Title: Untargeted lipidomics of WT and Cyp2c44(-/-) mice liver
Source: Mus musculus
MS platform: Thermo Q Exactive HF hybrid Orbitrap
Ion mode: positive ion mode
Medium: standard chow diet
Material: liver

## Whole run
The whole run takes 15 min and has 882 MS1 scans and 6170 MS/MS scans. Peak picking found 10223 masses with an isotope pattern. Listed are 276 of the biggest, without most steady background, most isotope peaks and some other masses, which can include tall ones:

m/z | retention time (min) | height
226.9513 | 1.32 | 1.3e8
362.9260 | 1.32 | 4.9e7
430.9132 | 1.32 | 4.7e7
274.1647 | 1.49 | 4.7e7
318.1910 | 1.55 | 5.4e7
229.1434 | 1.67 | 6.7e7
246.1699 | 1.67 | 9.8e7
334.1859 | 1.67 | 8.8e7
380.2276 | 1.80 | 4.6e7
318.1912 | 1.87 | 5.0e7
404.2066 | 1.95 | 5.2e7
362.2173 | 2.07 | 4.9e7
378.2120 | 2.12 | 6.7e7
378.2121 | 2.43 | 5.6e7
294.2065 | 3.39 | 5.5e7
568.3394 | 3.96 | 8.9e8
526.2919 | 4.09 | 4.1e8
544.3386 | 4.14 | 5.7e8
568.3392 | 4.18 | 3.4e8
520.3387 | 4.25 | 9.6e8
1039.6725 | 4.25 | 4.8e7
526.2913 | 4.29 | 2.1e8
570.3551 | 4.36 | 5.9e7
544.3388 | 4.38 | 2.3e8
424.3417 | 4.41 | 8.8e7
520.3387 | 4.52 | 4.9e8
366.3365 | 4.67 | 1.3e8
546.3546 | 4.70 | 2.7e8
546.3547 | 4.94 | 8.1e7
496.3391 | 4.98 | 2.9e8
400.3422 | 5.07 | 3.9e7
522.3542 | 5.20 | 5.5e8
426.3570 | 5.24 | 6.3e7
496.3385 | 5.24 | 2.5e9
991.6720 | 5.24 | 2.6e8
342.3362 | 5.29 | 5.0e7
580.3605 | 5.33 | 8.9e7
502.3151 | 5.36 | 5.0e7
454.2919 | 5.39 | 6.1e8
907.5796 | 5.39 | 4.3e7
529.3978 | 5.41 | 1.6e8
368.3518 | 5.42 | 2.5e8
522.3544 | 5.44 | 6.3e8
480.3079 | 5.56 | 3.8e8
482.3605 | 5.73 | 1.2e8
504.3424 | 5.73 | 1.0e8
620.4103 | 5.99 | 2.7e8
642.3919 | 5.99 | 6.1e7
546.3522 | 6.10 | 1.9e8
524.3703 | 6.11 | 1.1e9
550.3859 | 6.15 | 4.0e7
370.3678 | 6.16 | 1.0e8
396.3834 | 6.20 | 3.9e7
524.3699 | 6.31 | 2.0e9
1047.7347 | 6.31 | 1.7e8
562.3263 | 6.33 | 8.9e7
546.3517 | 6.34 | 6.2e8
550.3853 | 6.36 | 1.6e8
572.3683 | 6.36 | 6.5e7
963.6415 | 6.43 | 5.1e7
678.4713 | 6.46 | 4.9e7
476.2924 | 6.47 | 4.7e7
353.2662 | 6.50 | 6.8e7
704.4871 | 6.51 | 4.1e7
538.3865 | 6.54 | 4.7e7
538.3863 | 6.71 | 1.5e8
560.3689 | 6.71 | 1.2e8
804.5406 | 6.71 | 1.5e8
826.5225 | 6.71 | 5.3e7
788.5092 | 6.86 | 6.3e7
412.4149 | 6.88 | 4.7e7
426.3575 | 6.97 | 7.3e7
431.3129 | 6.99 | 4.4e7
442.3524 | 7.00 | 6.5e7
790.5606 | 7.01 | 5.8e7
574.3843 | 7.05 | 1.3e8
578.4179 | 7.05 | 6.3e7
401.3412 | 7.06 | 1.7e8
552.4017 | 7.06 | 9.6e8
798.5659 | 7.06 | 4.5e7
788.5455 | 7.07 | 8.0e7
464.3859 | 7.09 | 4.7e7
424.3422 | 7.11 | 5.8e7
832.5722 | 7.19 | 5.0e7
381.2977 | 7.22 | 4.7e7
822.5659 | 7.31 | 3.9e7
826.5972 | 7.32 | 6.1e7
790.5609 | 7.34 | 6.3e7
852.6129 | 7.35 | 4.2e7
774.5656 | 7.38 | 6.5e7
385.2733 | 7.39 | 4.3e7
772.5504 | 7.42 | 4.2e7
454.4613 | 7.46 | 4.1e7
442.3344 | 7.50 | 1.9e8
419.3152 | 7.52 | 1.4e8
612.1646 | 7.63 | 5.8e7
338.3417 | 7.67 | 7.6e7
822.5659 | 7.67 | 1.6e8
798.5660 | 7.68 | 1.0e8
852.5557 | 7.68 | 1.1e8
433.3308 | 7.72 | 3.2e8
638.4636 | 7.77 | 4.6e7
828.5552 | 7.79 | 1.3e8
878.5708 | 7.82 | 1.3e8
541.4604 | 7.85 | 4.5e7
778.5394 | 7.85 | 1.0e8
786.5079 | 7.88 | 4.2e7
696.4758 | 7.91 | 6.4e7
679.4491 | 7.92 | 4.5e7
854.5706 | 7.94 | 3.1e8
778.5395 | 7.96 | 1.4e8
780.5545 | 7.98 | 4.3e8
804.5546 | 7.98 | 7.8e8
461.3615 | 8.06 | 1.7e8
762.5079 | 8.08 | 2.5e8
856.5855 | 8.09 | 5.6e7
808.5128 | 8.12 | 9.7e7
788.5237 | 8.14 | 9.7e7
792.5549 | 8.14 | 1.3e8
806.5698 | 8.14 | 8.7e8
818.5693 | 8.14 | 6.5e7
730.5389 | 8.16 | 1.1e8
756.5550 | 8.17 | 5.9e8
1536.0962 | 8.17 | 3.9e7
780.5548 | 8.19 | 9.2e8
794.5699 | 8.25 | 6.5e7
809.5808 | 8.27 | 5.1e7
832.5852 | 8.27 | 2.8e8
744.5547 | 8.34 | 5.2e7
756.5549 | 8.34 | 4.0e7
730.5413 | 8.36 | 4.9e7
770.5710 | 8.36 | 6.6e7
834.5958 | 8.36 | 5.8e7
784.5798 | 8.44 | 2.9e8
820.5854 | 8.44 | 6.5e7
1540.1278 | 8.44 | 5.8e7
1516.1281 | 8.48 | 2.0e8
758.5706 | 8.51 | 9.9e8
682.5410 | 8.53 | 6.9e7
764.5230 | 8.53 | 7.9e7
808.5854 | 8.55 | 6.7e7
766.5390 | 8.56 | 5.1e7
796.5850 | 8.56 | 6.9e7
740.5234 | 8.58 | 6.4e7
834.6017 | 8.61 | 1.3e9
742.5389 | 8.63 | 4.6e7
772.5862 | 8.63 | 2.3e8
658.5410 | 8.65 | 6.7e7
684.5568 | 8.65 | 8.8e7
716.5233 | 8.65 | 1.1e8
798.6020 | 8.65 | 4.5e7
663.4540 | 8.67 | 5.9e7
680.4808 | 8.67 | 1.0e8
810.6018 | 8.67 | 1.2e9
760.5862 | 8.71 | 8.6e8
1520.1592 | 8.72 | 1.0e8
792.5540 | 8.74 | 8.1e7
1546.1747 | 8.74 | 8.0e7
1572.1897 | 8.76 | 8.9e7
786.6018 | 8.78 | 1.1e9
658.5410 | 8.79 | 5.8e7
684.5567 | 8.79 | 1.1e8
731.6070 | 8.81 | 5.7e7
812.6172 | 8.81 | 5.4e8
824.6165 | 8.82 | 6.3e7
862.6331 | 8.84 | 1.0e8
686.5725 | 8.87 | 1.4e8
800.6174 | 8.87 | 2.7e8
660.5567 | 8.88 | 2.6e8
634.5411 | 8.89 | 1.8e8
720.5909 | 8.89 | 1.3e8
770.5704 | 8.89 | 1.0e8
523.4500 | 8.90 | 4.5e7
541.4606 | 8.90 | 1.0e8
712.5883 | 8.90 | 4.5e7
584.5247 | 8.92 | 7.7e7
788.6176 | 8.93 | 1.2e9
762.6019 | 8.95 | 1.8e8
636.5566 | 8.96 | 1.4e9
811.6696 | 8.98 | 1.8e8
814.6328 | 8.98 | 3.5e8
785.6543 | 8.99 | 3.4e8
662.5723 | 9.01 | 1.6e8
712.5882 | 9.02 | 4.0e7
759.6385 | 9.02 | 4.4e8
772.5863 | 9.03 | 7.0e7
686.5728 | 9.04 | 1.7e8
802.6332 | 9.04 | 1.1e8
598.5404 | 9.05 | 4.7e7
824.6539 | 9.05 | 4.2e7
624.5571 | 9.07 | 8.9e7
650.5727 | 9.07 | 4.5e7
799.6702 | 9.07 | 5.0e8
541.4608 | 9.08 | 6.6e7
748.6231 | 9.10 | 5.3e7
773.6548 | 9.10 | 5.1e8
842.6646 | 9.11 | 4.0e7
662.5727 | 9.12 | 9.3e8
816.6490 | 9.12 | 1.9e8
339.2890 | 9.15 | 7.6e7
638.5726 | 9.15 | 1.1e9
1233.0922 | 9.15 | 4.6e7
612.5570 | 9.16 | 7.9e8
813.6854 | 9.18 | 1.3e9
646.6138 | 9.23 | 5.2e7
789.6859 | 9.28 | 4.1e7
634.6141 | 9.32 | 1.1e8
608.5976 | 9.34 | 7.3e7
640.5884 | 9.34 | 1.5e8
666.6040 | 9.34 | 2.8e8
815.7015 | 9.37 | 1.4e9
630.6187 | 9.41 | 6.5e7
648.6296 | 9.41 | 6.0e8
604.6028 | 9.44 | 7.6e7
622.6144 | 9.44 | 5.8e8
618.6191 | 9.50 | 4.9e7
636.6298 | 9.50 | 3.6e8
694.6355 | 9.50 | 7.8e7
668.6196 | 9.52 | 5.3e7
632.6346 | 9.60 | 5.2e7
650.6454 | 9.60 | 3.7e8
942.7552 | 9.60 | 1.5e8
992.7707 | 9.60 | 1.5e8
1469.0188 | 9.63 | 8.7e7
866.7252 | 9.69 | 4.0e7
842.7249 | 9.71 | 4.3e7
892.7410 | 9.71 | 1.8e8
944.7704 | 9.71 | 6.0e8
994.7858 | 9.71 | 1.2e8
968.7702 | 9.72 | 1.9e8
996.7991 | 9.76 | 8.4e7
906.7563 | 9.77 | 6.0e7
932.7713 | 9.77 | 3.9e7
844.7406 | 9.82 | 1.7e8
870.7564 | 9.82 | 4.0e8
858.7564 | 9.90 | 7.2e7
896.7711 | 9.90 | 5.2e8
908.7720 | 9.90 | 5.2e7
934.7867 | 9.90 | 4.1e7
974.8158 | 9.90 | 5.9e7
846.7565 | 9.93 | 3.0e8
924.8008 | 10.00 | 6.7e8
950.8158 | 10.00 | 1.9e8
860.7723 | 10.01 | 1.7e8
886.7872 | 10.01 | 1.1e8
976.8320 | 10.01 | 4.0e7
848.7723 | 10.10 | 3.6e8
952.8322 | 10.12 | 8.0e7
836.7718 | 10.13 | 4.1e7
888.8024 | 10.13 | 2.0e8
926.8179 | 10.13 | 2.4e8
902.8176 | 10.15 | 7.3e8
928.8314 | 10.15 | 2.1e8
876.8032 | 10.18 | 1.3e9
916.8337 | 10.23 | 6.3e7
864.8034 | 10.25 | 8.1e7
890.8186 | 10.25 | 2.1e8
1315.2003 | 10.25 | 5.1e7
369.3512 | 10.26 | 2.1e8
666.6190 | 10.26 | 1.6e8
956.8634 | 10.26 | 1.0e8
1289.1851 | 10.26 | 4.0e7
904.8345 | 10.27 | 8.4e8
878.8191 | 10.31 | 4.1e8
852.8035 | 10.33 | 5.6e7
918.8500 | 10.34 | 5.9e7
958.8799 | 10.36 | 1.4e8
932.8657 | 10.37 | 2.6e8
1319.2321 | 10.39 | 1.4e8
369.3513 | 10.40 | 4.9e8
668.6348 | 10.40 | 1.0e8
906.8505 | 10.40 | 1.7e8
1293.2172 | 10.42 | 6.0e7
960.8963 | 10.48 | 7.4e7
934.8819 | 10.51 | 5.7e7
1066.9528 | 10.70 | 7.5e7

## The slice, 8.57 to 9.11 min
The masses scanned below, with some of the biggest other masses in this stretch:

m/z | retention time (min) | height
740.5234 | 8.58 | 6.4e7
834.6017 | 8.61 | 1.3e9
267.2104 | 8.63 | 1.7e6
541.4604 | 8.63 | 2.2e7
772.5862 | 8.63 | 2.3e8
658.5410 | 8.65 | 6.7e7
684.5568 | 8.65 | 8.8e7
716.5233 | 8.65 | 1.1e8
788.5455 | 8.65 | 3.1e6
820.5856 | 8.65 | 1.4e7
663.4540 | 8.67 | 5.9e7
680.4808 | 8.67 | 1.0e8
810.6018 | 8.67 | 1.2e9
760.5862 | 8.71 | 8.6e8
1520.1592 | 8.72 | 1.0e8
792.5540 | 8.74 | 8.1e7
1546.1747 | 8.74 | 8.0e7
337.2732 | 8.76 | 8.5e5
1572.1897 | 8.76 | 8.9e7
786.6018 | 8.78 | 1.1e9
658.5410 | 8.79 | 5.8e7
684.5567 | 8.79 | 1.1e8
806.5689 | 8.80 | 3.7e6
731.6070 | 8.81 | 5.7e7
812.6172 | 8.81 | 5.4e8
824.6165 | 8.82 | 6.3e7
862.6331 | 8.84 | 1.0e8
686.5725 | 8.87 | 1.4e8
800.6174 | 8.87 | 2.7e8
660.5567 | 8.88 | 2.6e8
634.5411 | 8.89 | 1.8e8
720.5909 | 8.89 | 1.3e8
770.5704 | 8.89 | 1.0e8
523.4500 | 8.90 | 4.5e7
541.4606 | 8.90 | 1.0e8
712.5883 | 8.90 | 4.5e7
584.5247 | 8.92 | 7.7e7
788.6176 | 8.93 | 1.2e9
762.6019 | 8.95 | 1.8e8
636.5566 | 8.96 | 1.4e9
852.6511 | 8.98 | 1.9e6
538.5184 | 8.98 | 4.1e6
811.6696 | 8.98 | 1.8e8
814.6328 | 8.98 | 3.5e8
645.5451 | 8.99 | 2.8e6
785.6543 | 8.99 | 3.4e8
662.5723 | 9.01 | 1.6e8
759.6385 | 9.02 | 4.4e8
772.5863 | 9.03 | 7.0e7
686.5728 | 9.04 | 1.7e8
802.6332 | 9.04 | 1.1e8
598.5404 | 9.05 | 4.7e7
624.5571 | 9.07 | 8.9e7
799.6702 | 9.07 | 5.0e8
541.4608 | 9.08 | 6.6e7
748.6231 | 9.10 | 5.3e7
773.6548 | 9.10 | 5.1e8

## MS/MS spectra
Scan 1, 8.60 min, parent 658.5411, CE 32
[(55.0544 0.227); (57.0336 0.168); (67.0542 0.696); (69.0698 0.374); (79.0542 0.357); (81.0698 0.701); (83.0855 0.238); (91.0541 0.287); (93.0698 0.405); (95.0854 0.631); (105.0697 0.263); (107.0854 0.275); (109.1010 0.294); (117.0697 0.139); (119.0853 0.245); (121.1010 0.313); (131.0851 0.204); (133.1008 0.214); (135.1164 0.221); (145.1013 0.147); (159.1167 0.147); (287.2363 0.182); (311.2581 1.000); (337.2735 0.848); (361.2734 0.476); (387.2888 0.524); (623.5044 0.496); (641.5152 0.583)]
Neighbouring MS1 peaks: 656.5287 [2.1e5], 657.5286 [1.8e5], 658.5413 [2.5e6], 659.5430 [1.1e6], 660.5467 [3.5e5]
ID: [M+NH4]+ of DG 38:6, C41H68O5 (rule-based lipid annotation).
Peak assignments:
- m/z 641.5152 C41H69O5+ loss of NH3
- m/z 623.5044 C41H67O4+ loss of H2O + NH3
- m/z 387.2888 C25H39O3+
- m/z 361.2734 C23H37O3+
- m/z 337.2735 C21H37O3+
- m/z 311.2581 C19H35O3+
- m/z 287.2363 C20H31O+
- m/z 159.1167 C12H15+
- m/z 145.1013 C11H13+
- m/z 135.1164 C10H15+
- m/z 133.1008 C10H13+
- m/z 131.0851 C10H11+
- m/z 119.0853 C9H11+
- m/z 117.0697 C9H9+
- m/z 109.1010 C8H13+
- m/z 107.0854 C8H11+
- m/z 105.0697 C8H9+
- m/z 95.0854 C7H11+
- m/z 93.0698 C7H9+
- m/z 91.0541 C7H7+
- m/z 83.0855 C6H11+
- m/z 81.0698 C6H9+
- m/z 79.0542 C6H7+
- m/z 69.0698 C5H9+
- m/z 67.0542 C5H7+
- m/z 57.0336 C3H5O+
- m/z 55.0544 C4H7+

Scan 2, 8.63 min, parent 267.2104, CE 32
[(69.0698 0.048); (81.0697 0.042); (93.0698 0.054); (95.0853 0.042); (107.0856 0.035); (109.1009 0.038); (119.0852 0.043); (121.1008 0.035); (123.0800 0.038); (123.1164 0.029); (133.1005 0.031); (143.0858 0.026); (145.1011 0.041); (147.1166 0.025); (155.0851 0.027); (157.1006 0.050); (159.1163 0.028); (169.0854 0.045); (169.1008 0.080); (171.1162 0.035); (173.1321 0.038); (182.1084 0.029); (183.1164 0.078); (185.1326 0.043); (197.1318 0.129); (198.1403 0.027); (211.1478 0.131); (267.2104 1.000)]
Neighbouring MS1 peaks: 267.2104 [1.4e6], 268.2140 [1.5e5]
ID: Composition C20H27+; not identified further. Confidence 1.00.
Peak assignments:
- m/z 267.2104 precursor
- m/z 211.1478 C16H19+ loss of C4H8
- m/z 198.1403 C15H18+•
- m/z 197.1318 C15H17+ loss of C5H10
- m/z 185.1326 C14H17+ loss of C6H10
- m/z 183.1164 C14H15+ loss of C6H12
- m/z 182.1084 C14H14+•
- m/z 173.1321 C13H17+ loss of C7H10
- m/z 171.1162 C13H15+ loss of C7H12
- m/z 169.1008 C13H13+ loss of C7H14
- m/z 159.1163 C12H15+
- m/z 157.1006 C12H13+
- m/z 155.0851 C12H11+
- m/z 147.1166 C11H15+
- m/z 145.1011 C11H13+
- m/z 143.0858 C11H11+
- m/z 133.1005 C10H13+
- m/z 119.0852 C9H11+
- m/z 109.1009 C8H13+
- m/z 107.0856 C8H11+
- m/z 95.0853 C7H11+
- m/z 93.0698 C7H9+
- m/z 81.0697 C6H9+
- m/z 69.0698 C5H9+

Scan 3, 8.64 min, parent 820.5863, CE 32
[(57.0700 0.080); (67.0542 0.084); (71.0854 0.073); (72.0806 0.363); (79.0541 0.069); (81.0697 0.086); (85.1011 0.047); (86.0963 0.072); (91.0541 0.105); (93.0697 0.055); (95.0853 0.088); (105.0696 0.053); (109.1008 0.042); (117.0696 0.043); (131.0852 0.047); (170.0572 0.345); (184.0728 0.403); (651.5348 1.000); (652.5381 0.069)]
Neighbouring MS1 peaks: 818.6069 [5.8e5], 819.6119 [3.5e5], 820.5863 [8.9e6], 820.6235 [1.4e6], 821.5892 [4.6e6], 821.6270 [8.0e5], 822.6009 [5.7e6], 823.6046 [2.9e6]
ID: Best ion formula, uncertain: C45H84NNaO8P+.
Peak assignments:
- m/z 131.0852 C10H11+
- m/z 117.0696 C9H9+
- m/z 109.1008 C8H13+
- m/z 105.0696 C8H9+
- m/z 95.0853 C7H11+
- m/z 93.0697 C7H9+
- m/z 91.0541 C7H7+
- m/z 86.0963 C5H12N+
- m/z 85.1011 C6H13+
- m/z 81.0697 C6H9+
- m/z 79.0541 C6H7+
- m/z 72.0806 C4H10N+
- m/z 71.0854 C5H11+
- m/z 67.0542 C5H7+
- m/z 57.0700 C4H9+

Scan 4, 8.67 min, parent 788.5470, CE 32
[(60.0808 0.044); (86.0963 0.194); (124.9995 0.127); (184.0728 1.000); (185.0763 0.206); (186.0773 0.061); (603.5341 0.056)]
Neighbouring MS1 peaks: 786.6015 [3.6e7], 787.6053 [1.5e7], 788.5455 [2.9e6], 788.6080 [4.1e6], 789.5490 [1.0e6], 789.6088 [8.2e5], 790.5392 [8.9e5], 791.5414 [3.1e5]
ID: Probably PS 36:2, C42H78NO10P, as [M+H]+. Confidence 0.86. The spectrum may be mixed.
Peak assignments:
- m/z 603.5341 C39H71O4+
- m/z 184.0728 C5H15NO4P+
- m/z 124.9995 C2H6O4P+
- m/z 86.0963 C5H12N+
- m/z 60.0808 C3H10N+

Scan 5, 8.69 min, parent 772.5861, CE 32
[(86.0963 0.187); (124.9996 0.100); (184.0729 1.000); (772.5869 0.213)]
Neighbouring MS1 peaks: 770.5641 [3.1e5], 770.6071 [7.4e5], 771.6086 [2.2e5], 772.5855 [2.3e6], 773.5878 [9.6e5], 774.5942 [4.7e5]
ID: Composition C43H83NO8P+; not identified further. Confidence 0.99.
Peak assignments:
- m/z 772.5869 precursor
- m/z 184.0729 C5H15NO4P+
- m/z 124.9996 C2H6O4P+
- m/z 86.0963 C5H12N+

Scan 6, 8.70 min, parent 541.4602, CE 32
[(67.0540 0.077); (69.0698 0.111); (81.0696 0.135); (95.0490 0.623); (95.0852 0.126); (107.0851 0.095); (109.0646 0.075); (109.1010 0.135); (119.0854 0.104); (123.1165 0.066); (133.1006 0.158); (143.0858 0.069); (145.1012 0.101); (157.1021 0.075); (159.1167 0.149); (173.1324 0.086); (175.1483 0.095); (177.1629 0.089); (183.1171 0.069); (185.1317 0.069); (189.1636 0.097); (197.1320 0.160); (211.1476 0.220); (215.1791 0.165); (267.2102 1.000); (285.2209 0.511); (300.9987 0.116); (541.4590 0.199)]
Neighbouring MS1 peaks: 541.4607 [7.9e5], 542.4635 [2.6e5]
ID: Composition C36H61O3+; not identified further. Confidence 0.91.
Peak assignments:
- m/z 541.4590 precursor
- m/z 285.2209 C20H29O+
- m/z 267.2102 C20H27+
- m/z 215.1791 C16H23+
- m/z 211.1476 C16H19+
- m/z 197.1320 C15H17+
- m/z 189.1636 C14H21+
- m/z 185.1317 C14H17+
- m/z 183.1171 C14H15+
- m/z 177.1629 C13H21+
- m/z 175.1483 C13H19+
- m/z 173.1324 C13H17+
- m/z 159.1167 C12H15+
- m/z 145.1012 C11H13+
- m/z 143.0858 C11H11+
- m/z 133.1006 C10H13+
- m/z 119.0854 C9H11+
- m/z 109.1010 C8H13+
- m/z 109.0646 C7H9O+
- m/z 107.0851 C8H11+
- m/z 95.0852 C7H11+
- m/z 95.0490 C6H7O+
- m/z 81.0696 C6H9+
- m/z 69.0698 C5H9+
- m/z 67.0540 C5H7+
Structure candidates for C36H60O3 [M+H]+, most likely first:
- CCCCCCCCCCCCCCCC(=O)OCC=C(C)C=CC=C(C)C=CC12OC1(C)CCCC2(C)C 16%
- none of these 84%

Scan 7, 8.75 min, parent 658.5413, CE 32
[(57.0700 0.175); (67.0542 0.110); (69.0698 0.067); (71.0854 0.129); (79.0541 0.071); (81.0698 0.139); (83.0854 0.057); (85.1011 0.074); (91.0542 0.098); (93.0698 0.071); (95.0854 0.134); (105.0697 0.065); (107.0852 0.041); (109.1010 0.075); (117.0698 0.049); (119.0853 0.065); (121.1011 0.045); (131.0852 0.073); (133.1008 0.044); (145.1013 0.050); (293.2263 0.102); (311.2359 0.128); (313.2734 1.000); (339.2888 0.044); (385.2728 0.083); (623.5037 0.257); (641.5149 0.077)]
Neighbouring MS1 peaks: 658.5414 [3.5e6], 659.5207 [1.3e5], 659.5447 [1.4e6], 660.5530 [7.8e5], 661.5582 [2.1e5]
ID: Fragments are those of a diacylglycerol. Mass fits DG 16:0_22:6, C41H68O5, as [M+NH4]+. Double-bond positions are not determined.
Peak assignments:
- m/z 641.5149 C41H69O5+ loss of NH3
- m/z 623.5037 C41H67O4+ loss of H2O + NH3
- m/z 385.2728 C25H37O3+
- m/z 339.2888 C21H39O3+
- m/z 313.2734 C19H37O3+
- m/z 311.2359 C22H31O+
- m/z 293.2263 C22H29+
- m/z 145.1013 C11H13+
- m/z 133.1008 C10H13+
- m/z 131.0852 C10H11+
- m/z 119.0853 C9H11+
- m/z 117.0698 C9H9+
- m/z 109.1010 C8H13+
- m/z 107.0852 C8H11+
- m/z 105.0697 C8H9+
- m/z 95.0854 C7H11+
- m/z 93.0698 C7H9+
- m/z 91.0542 C7H7+
- m/z 85.1011 C6H13+
- m/z 83.0854 C6H11+
- m/z 81.0698 C6H9+
- m/z 79.0541 C6H7+
- m/z 71.0854 C5H11+
- m/z 69.0698 C5H9+
- m/z 67.0542 C5H7+
- m/z 57.0700 C4H9+

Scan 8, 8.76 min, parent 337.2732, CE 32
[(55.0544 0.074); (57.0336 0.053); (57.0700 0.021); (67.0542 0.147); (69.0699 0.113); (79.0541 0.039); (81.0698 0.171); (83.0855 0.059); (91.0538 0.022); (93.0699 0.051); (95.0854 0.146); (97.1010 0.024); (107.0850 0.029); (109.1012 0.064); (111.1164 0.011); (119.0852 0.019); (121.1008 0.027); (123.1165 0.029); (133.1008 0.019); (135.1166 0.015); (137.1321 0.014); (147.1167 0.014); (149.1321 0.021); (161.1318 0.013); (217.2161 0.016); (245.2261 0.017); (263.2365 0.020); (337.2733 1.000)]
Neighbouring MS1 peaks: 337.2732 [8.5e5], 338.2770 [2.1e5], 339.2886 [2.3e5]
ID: Composition C21H37O3+; not identified further. Confidence 1.00.
Peak assignments:
- m/z 337.2733 precursor
- m/z 263.2365 C18H31O+ loss of C3H6O2
- m/z 245.2261 C18H29+ loss of C3H8O3
- m/z 217.2161 C13H29O2+
- m/z 161.1318 C12H17+
- m/z 149.1321 C11H17+
- m/z 147.1167 C11H15+
- m/z 137.1321 C10H17+
- m/z 135.1166 C10H15+
- m/z 133.1008 C10H13+
- m/z 119.0852 C9H11+
- m/z 111.1164 C8H15+
- m/z 109.1012 C8H13+
- m/z 107.0850 C8H11+
- m/z 97.1010 C7H13+
- m/z 95.0854 C7H11+
- m/z 93.0699 C7H9+
- m/z 91.0538 C7H7+
- m/z 83.0855 C6H11+
- m/z 81.0698 C6H9+
- m/z 79.0541 C6H7+
- m/z 69.0699 C5H9+
- m/z 67.0542 C5H7+
- m/z 57.0700 C4H9+
- m/z 57.0336 C3H5O+
- m/z 55.0544 C4H7+

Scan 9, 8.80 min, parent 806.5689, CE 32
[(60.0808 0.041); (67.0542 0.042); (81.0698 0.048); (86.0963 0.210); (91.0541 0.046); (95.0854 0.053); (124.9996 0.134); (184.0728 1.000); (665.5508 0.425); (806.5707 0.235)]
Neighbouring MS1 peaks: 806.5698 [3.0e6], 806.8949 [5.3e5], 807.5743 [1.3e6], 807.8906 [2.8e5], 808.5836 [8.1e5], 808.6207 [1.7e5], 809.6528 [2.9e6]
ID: Composition C46H81NO8P+; not identified further. Confidence 0.99.
Peak assignments:
- m/z 806.5707 precursor
- m/z 665.5508 C44H73O4+
- m/z 184.0728 C5H15NO4P+
- m/z 124.9996 C2H6O4P+
- m/z 95.0854 C7H11+
- m/z 91.0541 C7H7+
- m/z 86.0963 C5H12N+
- m/z 81.0698 C6H9+
- m/z 67.0542 C5H7+
- m/z 60.0808 C3H10N+

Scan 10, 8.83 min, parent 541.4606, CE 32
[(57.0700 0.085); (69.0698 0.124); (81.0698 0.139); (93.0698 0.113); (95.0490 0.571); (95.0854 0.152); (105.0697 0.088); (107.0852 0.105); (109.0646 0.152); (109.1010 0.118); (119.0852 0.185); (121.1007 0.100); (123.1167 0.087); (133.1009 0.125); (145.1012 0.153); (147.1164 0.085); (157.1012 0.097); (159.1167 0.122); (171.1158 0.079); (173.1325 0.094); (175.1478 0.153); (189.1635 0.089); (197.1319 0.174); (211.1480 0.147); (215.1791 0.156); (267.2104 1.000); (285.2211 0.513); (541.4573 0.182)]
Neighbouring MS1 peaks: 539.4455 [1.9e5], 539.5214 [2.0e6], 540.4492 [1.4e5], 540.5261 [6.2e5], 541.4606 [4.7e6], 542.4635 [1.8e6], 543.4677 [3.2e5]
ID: Composition C36H61O3+; not identified further. Confidence 0.91.
Peak assignments:
- m/z 541.4573 precursor
- m/z 285.2211 C20H29O+
- m/z 267.2104 C20H27+
- m/z 215.1791 C16H23+
- m/z 211.1480 C16H19+
- m/z 197.1319 C15H17+
- m/z 189.1635 C14H21+
- m/z 175.1478 C13H19+
- m/z 173.1325 C13H17+
- m/z 171.1158 C13H15+
- m/z 159.1167 C12H15+
- m/z 157.1012 C12H13+
- m/z 147.1164 C11H15+
- m/z 145.1012 C11H13+
- m/z 133.1009 C10H13+
- m/z 119.0852 C9H11+
- m/z 109.1010 C8H13+
- m/z 109.0646 C7H9O+
- m/z 107.0852 C8H11+
- m/z 105.0697 C8H9+
- m/z 95.0854 C7H11+
- m/z 95.0490 C6H7O+
- m/z 93.0698 C7H9+
- m/z 81.0698 C6H9+
- m/z 69.0698 C5H9+
- m/z 57.0700 C4H9+
Structure candidates for C36H60O3 [M+H]+, most likely first:
- CCCCCCCCCCCCCCCC(=O)OCC=C(C)C=CC=C(C)C=CC12OC1(C)CCCC2(C)C 16%
- none of these 84%

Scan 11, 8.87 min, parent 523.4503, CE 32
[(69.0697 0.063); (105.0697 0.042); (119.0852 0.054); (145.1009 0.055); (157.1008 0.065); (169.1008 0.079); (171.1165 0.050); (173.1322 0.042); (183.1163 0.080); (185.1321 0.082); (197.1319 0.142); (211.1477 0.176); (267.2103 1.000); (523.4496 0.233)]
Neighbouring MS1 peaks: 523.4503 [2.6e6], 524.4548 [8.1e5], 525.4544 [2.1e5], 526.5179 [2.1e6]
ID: Composition C36H59O2+; not identified further. Confidence 0.96.
Peak assignments:
- m/z 523.4496 precursor
- m/z 267.2103 C20H27+
- m/z 211.1477 C16H19+
- m/z 197.1319 C15H17+
- m/z 185.1321 C14H17+
- m/z 183.1163 C14H15+
- m/z 173.1322 C13H17+
- m/z 171.1165 C13H15+
- m/z 169.1008 C13H13+
- m/z 157.1008 C12H13+
- m/z 145.1009 C11H13+
- m/z 119.0852 C9H11+
- m/z 105.0697 C8H9+
- m/z 69.0697 C5H9+
Structure candidates, most likely first:
- CCCCCCCCCCCCCCCC(=O)OCC=C(C)C=CC=C(C)C#CC1=C(C)CCCC1(C)C as [M+H]+ (in silico) 7%
- CCCCCCCCCCCCCCCC(=O)OCC=C(C)C(O)C#CC(C)=CCC1=C(C)CCCC1(C)C as [M+H-H2O]+ 3%
- none of these 90%

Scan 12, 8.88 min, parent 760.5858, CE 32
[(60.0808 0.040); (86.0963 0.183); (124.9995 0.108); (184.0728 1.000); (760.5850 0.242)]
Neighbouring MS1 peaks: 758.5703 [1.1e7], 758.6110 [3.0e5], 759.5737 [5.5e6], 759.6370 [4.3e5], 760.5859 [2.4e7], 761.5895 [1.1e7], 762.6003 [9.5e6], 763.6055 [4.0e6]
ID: PC 34:1, C42H82NO8P, [M+H]+; phosphatidylcholine by its class-specific fragments.
Peak assignments:
- m/z 760.5850 precursor
- m/z 184.0728 C5H15NO4P+
- m/z 124.9995 C2H6O4P+
- m/z 86.0963 C5H12N+
- m/z 60.0808 C3H10N+

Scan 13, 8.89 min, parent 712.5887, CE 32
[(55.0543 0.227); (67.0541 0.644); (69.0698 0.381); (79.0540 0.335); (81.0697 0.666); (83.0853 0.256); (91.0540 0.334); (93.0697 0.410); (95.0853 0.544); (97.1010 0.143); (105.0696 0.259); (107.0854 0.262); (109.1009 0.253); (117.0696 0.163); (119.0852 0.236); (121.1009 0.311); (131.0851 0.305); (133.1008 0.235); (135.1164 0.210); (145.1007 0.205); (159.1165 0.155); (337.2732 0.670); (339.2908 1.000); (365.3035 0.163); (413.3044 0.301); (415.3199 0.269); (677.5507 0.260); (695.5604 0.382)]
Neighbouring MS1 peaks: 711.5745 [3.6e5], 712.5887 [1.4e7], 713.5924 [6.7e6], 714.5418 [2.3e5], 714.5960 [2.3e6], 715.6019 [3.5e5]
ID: Composition C45H78NO5+; not identified further. Confidence 0.99. Class: Glycerolipids.
Peak assignments:
- m/z 695.5604 C45H75O5+ loss of NH3
- m/z 677.5507 C45H73O4+ loss of H2O + NH3
- m/z 415.3199 C27H43O3+
- m/z 413.3044 C27H41O3+
- m/z 365.3035 C23H41O3+
- m/z 337.2732 C21H37O3+
- m/z 159.1165 C12H15+
- m/z 145.1007 C11H13+
- m/z 135.1164 C10H15+
- m/z 133.1008 C10H13+
- m/z 131.0851 C10H11+
- m/z 119.0852 C9H11+
- m/z 117.0696 C9H9+
- m/z 109.1009 C8H13+
- m/z 107.0854 C8H11+
- m/z 105.0696 C8H9+
- m/z 97.1010 C7H13+
- m/z 95.0853 C7H11+
- m/z 93.0697 C7H9+
- m/z 91.0540 C7H7+
- m/z 83.0853 C6H11+
- m/z 81.0697 C6H9+
- m/z 79.0540 C6H7+
- m/z 69.0698 C5H9+
- m/z 67.0541 C5H7+
- m/z 55.0543 C4H7+

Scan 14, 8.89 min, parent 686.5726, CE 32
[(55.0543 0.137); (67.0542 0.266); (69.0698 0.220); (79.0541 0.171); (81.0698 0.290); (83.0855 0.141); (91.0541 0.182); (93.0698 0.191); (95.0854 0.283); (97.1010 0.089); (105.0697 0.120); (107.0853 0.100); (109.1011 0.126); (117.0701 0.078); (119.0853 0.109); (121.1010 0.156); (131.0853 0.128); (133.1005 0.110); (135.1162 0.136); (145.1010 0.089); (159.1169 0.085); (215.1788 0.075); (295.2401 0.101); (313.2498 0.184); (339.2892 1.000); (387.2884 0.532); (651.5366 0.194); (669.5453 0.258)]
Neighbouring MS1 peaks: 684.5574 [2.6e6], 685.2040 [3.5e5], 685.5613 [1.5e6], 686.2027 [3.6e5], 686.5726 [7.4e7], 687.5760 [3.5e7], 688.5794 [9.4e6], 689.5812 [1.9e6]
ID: Level 3: DG 18:1_22:5 | C43H72O5 | [M+NH4]+. Double-bond positions are not determined.
Peak assignments:
- m/z 669.5453 C43H73O5+ loss of NH3
- m/z 651.5366 C43H71O4+ loss of H2O + NH3
- m/z 387.2884 C25H39O3+
- m/z 339.2892 C21H39O3+
- m/z 295.2401 C22H31+
- m/z 215.1788 C16H23+
- m/z 159.1169 C12H15+
- m/z 145.1010 C11H13+
- m/z 135.1162 C10H15+
- m/z 133.1005 C10H13+
- m/z 131.0853 C10H11+
- m/z 119.0853 C9H11+
- m/z 117.0701 C9H9+
- m/z 109.1011 C8H13+
- m/z 107.0853 C8H11+
- m/z 105.0697 C8H9+
- m/z 97.1010 C7H13+
- m/z 95.0854 C7H11+
- m/z 93.0698 C7H9+
- m/z 91.0541 C7H7+
- m/z 83.0855 C6H11+
- m/z 81.0698 C6H9+
- m/z 79.0541 C6H7+
- m/z 69.0698 C5H9+
- m/z 67.0542 C5H7+
- m/z 55.0543 C4H7+

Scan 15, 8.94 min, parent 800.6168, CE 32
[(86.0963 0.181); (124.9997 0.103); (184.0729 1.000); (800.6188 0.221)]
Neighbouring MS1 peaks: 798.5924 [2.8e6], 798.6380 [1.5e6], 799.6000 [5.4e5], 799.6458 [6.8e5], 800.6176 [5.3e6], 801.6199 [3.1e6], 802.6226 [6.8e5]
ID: Composition C45H87NO8P+; not identified further. Confidence 1.00.
Peak assignments:
- m/z 800.6188 precursor
- m/z 184.0729 C5H15NO4P+
- m/z 124.9997 C2H6O4P+
- m/z 86.0963 C5H12N+

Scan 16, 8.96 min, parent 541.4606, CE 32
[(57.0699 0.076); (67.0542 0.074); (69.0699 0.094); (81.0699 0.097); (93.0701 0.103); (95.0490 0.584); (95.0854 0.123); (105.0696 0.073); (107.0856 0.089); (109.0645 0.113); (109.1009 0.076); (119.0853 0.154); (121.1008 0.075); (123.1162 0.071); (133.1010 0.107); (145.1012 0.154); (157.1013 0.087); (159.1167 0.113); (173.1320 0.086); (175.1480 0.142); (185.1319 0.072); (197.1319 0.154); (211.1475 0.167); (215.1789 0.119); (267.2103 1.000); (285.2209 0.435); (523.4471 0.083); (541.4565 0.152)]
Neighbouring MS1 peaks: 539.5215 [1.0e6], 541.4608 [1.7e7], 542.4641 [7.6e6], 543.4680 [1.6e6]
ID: Composition C36H61O3+; not identified further. Confidence 0.91.
Peak assignments:
- m/z 541.4565 precursor
- m/z 523.4471 C36H59O2+ loss of H2O
- m/z 285.2209 C20H29O+
- m/z 267.2103 C20H27+
- m/z 215.1789 C16H23+
- m/z 211.1475 C16H19+
- m/z 197.1319 C15H17+
- m/z 185.1319 C14H17+
- m/z 175.1480 C13H19+
- m/z 173.1320 C13H17+
- m/z 159.1167 C12H15+
- m/z 157.1013 C12H13+
- m/z 145.1012 C11H13+
- m/z 133.1010 C10H13+
- m/z 119.0853 C9H11+
- m/z 109.1009 C8H13+
- m/z 109.0645 C7H9O+
- m/z 107.0856 C8H11+
- m/z 105.0696 C8H9+
- m/z 95.0854 C7H11+
- m/z 95.0490 C6H7O+
- m/z 93.0701 C7H9+
- m/z 81.0699 C6H9+
- m/z 69.0699 C5H9+
- m/z 67.0542 C5H7+
- m/z 57.0699 C4H9+
Structure candidates for C36H60O3 [M+H]+, most likely first:
- CCCCCCCCCCCCCCCC(=O)OCC=C(C)C=CC=C(C)C=CC12OC1(C)CCCC2(C)C 16%
- none of these 84%

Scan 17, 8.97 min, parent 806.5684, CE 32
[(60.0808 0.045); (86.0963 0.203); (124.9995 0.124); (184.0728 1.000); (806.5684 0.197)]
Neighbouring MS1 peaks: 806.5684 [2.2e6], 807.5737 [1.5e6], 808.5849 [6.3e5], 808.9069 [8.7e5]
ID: [M+H]+ of PC 38:6, C46H80NO8P. Confidence 0.99.
Peak assignments:
- m/z 806.5684 precursor
- m/z 184.0728 C5H15NO4P+
- m/z 124.9995 C2H6O4P+
- m/z 86.0963 C5H12N+
- m/z 60.0808 C3H10N+

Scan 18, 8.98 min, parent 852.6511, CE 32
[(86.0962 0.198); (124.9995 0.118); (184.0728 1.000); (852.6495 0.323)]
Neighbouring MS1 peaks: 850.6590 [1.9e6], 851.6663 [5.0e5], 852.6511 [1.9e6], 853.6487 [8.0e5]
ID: Best ion formula, uncertain: C49H91NO8P+. Confidence 0.83.
Peak assignments:
- m/z 852.6495 precursor
- m/z 184.0728 C5H15NO4P+
- m/z 124.9995 C2H6O4P+
- m/z 86.0962 C5H12N+

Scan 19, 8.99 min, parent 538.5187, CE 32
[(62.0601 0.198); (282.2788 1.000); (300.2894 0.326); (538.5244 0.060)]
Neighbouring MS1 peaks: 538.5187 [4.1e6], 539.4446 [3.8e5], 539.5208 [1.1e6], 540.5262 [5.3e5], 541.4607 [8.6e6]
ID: Ion C34H68NO3+, likely [M+H]+ of C34H67NO3; structure open. Confidence 0.96.
Peak assignments:
- m/z 538.5244 precursor
- m/z 300.2894 C18H38NO2+
- m/z 282.2788 C18H36NO+
- m/z 62.0601 C2H8NO+
Structure candidates for C34H67NO3 [M+H]+, most likely first:
- 2-(hexadecanoylamino)ethyl hexadecanoate, CCCCCCCCCCCCCCCC(=O)NCCOC(=O)CCCCCCCCCCCCCCC 28%
- N-hexadecanoyl-N-(2-hydroxyethyl)hexadecanamide, CCCCCCCCCCCCCCCC(=O)N(CCO)C(=O)CCCCCCCCCCCCCCC 18%
- 2-(2-heptylnonanoylamino)ethyl 2-hexyldecanoate, CCCCCCCCC(CCCCCC)C(=O)OCCNC(=O)C(CCCCCCC)CCCCCCC 4%
- none of these 50%

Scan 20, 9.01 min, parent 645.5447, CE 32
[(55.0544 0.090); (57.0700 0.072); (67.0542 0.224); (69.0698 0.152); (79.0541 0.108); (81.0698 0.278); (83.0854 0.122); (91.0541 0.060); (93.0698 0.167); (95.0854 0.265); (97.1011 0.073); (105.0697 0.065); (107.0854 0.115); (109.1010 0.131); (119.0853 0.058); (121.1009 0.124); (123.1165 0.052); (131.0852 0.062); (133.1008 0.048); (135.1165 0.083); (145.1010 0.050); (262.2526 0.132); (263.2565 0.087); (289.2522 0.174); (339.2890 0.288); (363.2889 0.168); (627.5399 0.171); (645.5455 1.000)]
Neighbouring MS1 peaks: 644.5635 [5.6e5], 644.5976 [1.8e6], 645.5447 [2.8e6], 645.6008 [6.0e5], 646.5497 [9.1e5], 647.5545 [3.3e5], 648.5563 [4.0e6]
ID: Ion C41H73O5+, likely [M+H]+ of C41H72O5; structure open. Confidence 0.94.
Peak assignments:
- m/z 645.5455 precursor
- m/z 363.2889 C23H39O3+
- m/z 339.2890 C21H39O3+
- m/z 289.2522 C20H33O+
- m/z 145.1010 C11H13+
- m/z 135.1165 C10H15+
- m/z 133.1008 C10H13+
- m/z 131.0852 C10H11+
- m/z 119.0853 C9H11+
- m/z 109.1010 C8H13+
- m/z 107.0854 C8H11+
- m/z 105.0697 C8H9+
- m/z 97.1011 C7H13+
- m/z 95.0854 C7H11+
- m/z 93.0698 C7H9+
- m/z 91.0541 C7H7+
- m/z 83.0854 C6H11+
- m/z 81.0698 C6H9+
- m/z 79.0541 C6H7+
- m/z 69.0698 C5H9+
- m/z 67.0542 C5H7+
- m/z 57.0700 C4H9+
- m/z 55.0544 C4H7+

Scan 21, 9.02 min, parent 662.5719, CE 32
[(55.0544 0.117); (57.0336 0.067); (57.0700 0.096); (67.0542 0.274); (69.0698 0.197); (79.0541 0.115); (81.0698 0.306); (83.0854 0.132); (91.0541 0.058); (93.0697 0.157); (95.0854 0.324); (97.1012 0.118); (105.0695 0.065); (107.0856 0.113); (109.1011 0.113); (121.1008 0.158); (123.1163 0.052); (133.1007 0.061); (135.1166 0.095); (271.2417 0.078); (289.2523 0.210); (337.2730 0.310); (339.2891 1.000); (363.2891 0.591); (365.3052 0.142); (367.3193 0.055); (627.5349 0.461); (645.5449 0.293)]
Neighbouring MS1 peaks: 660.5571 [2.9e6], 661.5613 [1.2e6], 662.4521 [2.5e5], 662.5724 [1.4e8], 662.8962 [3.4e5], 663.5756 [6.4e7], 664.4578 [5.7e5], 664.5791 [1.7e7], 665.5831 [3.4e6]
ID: Comes out with scan 20, and the two masses fit one molecule, C41H72O5, as [M+H]+ there and [M+NH4]+ here. DG 18:1_20:3, C41H72O5, [M+NH4]+; diacylglycerol by its class-specific fragments.
Peak assignments:
- m/z 645.5449 C41H73O5+ loss of NH3
- m/z 627.5349 C41H71O4+ loss of H2O + NH3
- m/z 367.3193 C23H43O3+
- m/z 365.3052 C23H41O3+
- m/z 363.2891 C23H39O3+
- m/z 339.2891 C21H39O3+
- m/z 337.2730 C21H37O3+
- m/z 289.2523 C20H33O+
- m/z 271.2417 C20H31+
- m/z 135.1166 C10H15+
- m/z 133.1007 C10H13+
- m/z 109.1011 C8H13+
- m/z 107.0856 C8H11+
- m/z 105.0695 C8H9+
- m/z 97.1012 C7H13+
- m/z 95.0854 C7H11+
- m/z 93.0697 C7H9+
- m/z 91.0541 C7H7+
- m/z 83.0854 C6H11+
- m/z 81.0698 C6H9+
- m/z 79.0541 C6H7+
- m/z 69.0698 C5H9+
- m/z 67.0542 C5H7+
- m/z 57.0700 C4H9+
- m/z 57.0336 C3H5O+
- m/z 55.0544 C4H7+

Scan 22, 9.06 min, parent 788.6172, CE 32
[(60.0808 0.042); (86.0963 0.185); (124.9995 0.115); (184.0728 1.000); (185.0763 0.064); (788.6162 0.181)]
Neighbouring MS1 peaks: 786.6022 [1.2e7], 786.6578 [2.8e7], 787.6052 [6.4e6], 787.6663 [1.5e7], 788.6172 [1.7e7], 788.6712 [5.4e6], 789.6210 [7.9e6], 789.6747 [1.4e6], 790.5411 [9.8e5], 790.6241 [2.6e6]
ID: [M+H]+ of PC 36:1, C44H86NO8P (rule-based lipid annotation).
Peak assignments:
- m/z 788.6162 precursor
- m/z 184.0728 C5H15NO4P+
- m/z 124.9995 C2H6O4P+
- m/z 86.0963 C5H12N+
- m/z 60.0808 C3H10N+

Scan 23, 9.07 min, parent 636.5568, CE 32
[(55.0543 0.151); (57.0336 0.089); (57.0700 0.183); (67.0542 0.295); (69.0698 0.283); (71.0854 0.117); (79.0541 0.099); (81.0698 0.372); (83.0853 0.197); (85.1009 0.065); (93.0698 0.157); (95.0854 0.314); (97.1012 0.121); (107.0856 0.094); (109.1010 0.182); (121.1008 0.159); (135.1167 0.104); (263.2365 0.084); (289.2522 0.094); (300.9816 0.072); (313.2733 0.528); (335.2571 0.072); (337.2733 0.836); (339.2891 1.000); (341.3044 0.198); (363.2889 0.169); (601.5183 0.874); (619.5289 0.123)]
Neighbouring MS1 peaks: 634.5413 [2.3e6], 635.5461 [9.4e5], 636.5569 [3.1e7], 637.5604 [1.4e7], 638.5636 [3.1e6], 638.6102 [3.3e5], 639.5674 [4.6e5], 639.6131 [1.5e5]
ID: [M+NH4]+ of DG 36:3, C39H70O5 (rule-based lipid annotation).
Peak assignments:
- m/z 619.5289 C39H71O5+ loss of NH3
- m/z 601.5183 C39H69O4+ loss of H2O + NH3
- m/z 363.2889 C23H39O3+
- m/z 341.3044 C21H41O3+
- m/z 339.2891 C21H39O3+
- m/z 337.2733 C21H37O3+
- m/z 335.2571 C21H35O3+
- m/z 313.2733 C19H37O3+
- m/z 289.2522 C20H33O+
- m/z 263.2365 C18H31O+
- m/z 135.1167 C10H15+
- m/z 109.1010 C8H13+
- m/z 107.0856 C8H11+
- m/z 97.1012 C7H13+
- m/z 95.0854 C7H11+
- m/z 93.0698 C7H9+
- m/z 85.1009 C6H13+
- m/z 83.0853 C6H11+
- m/z 81.0698 C6H9+
- m/z 79.0541 C6H7+
- m/z 71.0854 C5H11+
- m/z 69.0698 C5H9+
- m/z 67.0542 C5H7+
- m/z 57.0700 C4H9+
- m/z 57.0336 C3H5O+
- m/z 55.0543 C4H7+

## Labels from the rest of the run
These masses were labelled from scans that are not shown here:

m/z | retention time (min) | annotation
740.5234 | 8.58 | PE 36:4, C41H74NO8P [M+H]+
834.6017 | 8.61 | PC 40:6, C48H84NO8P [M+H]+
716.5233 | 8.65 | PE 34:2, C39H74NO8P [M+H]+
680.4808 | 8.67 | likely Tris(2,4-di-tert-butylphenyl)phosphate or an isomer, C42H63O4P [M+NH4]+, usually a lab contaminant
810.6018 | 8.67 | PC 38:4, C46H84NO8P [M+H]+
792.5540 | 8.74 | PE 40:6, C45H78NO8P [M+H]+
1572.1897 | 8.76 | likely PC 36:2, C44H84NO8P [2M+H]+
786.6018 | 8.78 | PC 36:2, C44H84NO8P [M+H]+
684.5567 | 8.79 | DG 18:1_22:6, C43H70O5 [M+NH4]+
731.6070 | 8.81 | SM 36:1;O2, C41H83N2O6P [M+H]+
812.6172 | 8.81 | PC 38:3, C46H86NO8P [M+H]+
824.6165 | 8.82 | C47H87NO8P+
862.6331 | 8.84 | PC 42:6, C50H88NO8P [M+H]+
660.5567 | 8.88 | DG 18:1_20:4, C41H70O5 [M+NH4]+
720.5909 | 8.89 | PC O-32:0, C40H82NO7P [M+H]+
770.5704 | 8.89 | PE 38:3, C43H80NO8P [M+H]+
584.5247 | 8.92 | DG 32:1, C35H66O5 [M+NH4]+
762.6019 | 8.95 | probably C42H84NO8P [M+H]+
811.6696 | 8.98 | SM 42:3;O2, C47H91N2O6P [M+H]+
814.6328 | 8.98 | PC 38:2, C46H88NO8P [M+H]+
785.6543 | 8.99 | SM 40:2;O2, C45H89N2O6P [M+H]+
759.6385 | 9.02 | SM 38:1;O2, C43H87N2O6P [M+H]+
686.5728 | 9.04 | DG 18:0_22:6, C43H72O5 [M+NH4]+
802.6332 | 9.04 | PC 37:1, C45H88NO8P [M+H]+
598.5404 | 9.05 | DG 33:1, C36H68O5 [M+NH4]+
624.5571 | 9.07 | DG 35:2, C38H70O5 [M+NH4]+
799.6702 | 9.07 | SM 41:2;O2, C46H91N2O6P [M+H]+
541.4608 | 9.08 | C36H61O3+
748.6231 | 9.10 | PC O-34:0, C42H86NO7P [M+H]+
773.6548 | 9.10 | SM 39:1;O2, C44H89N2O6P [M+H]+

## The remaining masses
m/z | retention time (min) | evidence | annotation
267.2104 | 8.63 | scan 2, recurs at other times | C20H27+ (perhaps background, or a peak's tail)
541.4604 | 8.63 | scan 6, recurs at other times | C36H61O3+ (perhaps background, or a peak's tail)
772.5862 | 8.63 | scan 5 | C43H83NO8P+
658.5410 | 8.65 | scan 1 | DG 38:6, C41H68O5 [M+NH4]+
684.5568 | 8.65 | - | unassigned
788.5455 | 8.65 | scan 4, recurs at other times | likely PS 36:2, C42H78NO10P [M+H]+ (the spectrum may be mixed) (perhaps background, or a peak's tail)
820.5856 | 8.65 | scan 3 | tentatively C45H84NNaO8P+
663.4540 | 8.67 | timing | probably [M+H]+ of the molecule that gives 680.4808 (likely Tris(2,4-di-tert-butylphenyl)phosphate or an isomer), usually a lab contaminant
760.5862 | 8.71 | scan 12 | PC 34:1, C42H82NO8P [M+H]+
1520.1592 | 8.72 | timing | probably [2M+H]+ of the molecule that gives 760.5862 (PC 34:1)
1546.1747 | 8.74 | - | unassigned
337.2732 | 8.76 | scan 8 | C21H37O3+
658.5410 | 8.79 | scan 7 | DG 16:0_22:6, C41H68O5 [M+NH4]+
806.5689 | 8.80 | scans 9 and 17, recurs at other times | PC 38:6, C46H80NO8P [M+H]+ (perhaps background, or a peak's tail)
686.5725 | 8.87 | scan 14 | DG 18:1_22:5, C43H72O5 [M+NH4]+
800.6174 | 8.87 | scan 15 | C45H87NO8P+
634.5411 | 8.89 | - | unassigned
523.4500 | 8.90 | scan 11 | C36H59O2+
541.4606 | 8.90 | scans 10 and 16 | C36H61O3+
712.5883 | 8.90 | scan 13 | C45H78NO5+
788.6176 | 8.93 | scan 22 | PC 36:1, C44H86NO8P [M+H]+
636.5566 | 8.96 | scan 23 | DG 36:3, C39H70O5 [M+NH4]+
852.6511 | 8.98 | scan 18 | tentatively C49H91NO8P+
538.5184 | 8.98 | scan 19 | probably C34H67NO3 [M+H]+
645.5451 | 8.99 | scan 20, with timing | probably [M+H]+ of the molecule that gives 662.5723 (DG 18:1_20:3)
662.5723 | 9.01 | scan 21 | DG 18:1_20:3, C41H72O5 [M+NH4]+
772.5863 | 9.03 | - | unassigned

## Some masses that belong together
- At 8.67 min, 2 masses probably come from one molecule, likely Tris(2,4-di-tert-butylphenyl)phosphate or an isomer (C42H63O4P), usually a lab contaminant: 680.4808 [M+NH4]+ and 663.4540 [M+H]+.
- At 8.71 min, 2 masses probably come from one molecule, PC 34:1 (C42H82NO8P): 760.5862 [M+H]+ and 1520.1592 [2M+H]+.
- At 9.01 min, 2 masses probably come from one molecule, DG 18:1_20:3 (C41H72O5): 662.5723 [M+NH4]+ and 645.5451 [M+H]+.